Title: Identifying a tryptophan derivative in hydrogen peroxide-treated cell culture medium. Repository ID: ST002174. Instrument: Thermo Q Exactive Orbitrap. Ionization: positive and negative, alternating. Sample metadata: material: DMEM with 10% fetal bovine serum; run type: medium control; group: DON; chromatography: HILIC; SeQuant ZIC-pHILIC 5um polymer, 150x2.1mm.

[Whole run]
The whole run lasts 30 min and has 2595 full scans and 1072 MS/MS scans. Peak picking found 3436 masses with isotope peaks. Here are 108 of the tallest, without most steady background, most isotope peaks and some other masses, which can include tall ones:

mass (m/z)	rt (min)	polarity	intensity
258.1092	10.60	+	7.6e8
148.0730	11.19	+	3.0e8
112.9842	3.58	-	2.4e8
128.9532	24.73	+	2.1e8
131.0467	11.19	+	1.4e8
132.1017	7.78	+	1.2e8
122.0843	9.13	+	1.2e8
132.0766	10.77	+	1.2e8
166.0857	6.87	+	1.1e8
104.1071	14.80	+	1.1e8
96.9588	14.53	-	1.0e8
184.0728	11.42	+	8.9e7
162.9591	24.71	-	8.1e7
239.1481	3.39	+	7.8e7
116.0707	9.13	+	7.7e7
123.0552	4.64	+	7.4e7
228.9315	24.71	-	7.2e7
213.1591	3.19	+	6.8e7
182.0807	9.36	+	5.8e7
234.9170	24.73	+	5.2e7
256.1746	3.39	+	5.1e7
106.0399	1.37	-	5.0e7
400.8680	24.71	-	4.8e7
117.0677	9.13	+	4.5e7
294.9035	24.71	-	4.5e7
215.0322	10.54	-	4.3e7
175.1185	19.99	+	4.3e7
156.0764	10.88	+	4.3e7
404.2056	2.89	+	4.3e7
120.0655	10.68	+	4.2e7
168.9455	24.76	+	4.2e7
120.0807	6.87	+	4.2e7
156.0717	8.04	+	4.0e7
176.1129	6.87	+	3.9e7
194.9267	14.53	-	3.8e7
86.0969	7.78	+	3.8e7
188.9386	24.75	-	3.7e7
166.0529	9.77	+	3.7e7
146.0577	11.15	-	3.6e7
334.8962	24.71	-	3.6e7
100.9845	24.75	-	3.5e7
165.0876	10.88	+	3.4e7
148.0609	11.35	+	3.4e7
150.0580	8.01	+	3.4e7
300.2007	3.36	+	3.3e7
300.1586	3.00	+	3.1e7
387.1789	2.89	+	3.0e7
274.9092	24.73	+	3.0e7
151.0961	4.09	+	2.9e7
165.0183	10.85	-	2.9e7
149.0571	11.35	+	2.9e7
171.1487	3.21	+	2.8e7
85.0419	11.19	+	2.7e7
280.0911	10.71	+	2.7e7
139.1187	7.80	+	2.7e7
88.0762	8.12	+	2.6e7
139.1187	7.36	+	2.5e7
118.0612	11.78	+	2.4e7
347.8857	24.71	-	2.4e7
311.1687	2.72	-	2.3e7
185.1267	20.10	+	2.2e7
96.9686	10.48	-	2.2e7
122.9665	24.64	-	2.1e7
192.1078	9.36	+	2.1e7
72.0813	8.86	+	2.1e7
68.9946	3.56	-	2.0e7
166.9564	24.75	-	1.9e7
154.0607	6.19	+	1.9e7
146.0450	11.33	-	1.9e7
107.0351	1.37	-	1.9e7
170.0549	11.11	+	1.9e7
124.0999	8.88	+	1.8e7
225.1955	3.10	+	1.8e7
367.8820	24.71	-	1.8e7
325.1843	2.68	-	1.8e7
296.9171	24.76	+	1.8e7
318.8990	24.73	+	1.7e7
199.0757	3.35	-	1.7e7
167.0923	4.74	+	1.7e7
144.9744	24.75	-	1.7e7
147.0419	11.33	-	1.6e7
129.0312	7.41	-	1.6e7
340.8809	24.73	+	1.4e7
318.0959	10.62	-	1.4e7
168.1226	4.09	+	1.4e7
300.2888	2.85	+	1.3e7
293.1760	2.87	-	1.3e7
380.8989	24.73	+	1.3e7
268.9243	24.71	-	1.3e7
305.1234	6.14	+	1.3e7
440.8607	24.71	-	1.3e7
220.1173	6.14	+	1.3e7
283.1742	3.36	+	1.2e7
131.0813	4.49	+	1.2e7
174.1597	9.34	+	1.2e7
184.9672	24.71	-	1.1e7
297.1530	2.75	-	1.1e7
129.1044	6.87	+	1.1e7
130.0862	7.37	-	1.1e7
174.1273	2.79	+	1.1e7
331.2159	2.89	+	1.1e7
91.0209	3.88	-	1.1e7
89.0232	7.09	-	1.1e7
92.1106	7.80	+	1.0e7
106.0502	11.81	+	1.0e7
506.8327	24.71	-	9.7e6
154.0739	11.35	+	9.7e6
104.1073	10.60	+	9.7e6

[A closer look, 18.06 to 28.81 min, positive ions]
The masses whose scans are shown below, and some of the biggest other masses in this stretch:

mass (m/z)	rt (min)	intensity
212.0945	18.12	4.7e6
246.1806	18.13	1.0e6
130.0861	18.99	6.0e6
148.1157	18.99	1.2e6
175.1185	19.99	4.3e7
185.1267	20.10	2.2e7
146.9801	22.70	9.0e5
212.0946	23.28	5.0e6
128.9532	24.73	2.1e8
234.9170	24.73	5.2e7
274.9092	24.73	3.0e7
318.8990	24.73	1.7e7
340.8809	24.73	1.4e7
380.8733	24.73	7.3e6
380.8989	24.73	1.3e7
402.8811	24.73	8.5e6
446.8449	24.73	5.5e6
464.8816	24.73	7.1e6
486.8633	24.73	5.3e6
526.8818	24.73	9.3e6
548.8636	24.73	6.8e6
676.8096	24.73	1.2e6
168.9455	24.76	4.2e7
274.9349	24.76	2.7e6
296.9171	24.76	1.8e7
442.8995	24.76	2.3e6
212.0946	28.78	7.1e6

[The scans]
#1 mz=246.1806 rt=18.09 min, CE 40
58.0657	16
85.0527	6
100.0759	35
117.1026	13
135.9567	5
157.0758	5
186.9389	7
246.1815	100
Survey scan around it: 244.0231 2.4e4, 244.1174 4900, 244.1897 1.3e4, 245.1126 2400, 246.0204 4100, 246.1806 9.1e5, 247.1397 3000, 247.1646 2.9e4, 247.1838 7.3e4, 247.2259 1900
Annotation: Ion formula C11H24N3O3+; adduct and structure open. Estimated probability 0.97.
Ranked candidates for C11H24N3O3 [M]+: C[N+](C)(C)CC(=O)NCCCCC(N)C(=O)O 0.48; C[N+](C)(C)CC(=O)NC(CCCCN)C(=O)O (in silico) 0.04; other 0.48

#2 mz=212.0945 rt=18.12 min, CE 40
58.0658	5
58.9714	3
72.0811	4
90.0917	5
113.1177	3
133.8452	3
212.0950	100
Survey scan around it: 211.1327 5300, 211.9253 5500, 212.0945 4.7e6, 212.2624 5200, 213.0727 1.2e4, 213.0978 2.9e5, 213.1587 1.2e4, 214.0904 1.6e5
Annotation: Ion formula C7H18NO4S+; adduct and structure open. Estimated probability 0.93. Likely class: Organic sulfonic acids and derivatives.
Ranked candidates for C7H17NO4S [M+H]+: C[N+](C)(CCO)CCCS(=O)(=O)[O-] 0.27; CCN(CCO)CCCS(=O)(=O)O (in silico) 0.03; other 0.70

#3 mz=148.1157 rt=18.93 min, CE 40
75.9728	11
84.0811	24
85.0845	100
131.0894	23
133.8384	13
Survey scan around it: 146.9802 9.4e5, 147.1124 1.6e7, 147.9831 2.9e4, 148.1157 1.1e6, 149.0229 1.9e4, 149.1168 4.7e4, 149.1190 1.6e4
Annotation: Losses from the precursor: NH3 to 131.0894. Formula: undetermined. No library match.

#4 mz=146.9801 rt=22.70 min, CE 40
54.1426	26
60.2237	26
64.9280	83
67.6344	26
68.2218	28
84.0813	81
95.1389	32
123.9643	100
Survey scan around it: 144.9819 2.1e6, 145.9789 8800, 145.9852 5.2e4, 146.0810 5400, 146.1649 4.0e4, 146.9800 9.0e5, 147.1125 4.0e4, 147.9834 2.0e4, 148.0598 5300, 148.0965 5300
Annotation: Likely inorganic or metal-containing ion. Estimated probability 0.80.

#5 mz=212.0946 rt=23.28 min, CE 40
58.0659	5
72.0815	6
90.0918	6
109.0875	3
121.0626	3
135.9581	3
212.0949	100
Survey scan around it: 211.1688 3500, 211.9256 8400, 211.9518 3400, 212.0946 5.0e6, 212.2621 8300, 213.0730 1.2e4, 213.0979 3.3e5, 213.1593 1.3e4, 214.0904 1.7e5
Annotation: Ion formula C7H18NO4S+; adduct and structure open. Estimated probability 0.98. Likely class: Organic sulfonic acids and derivatives.
Ranked candidates for C7H17NO4S [M+H]+: C[N+](C)(CCO)CCCS(=O)(=O)[O-] 0.27; other 0.73

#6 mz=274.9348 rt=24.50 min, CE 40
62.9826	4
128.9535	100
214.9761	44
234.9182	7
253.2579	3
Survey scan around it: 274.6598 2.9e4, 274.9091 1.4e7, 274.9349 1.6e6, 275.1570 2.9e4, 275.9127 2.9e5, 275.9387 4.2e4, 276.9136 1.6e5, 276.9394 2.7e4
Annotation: Likely inorganic or metal-containing ion. Estimated probability 0.65. The spectrum may be mixed.

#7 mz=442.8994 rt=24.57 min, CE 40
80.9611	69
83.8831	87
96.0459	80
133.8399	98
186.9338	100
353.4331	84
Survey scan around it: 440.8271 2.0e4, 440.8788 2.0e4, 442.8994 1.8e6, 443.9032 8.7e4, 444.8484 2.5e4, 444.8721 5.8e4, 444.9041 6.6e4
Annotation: Likely inorganic or metal-containing ion. Estimated probability 0.65.

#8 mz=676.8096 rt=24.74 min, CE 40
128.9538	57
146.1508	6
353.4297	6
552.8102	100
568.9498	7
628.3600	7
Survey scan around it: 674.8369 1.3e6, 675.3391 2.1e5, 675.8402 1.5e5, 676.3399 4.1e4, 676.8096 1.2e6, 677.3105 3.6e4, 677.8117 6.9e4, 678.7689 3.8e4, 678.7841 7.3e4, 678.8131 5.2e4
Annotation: Likely inorganic or metal-containing ion. Estimated probability 0.65.

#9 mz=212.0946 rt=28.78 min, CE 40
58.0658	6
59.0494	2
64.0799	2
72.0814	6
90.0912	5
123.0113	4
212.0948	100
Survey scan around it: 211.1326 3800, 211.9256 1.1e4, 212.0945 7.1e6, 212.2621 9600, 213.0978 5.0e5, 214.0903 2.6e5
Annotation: Ion formula C7H18NO4S+; adduct and structure open. Estimated probability 1.00. Likely class: Organic sulfonic acids and derivatives.

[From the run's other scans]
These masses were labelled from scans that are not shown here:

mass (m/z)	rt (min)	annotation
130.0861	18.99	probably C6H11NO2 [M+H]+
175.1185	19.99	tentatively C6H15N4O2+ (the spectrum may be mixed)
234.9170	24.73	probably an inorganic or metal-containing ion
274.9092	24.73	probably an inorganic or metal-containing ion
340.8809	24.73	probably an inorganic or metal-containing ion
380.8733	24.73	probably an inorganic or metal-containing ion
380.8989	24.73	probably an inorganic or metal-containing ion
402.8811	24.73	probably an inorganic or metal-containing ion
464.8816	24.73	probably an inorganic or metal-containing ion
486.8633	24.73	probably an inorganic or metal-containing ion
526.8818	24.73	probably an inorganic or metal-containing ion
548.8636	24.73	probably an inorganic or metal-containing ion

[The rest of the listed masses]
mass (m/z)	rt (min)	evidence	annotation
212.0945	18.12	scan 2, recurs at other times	C7H18NO4S+ (perhaps background, or a peak's tail)
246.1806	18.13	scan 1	C11H24N3O3+
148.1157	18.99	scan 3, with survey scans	probably an isotope peak of 147.1124
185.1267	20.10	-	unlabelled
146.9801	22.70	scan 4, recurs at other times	probably an inorganic or metal-containing ion (perhaps background, or a peak's tail)
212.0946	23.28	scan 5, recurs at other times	C7H18NO4S+ (perhaps background, or a peak's tail)
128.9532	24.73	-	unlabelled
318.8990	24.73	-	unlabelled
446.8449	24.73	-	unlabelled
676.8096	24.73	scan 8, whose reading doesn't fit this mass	unlabelled
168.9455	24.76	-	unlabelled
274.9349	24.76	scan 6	probably an inorganic or metal-containing ion
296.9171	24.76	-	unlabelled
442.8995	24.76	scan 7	probably an inorganic or metal-containing ion
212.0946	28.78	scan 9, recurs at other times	C7H18NO4S+ (perhaps background, or a peak's tail)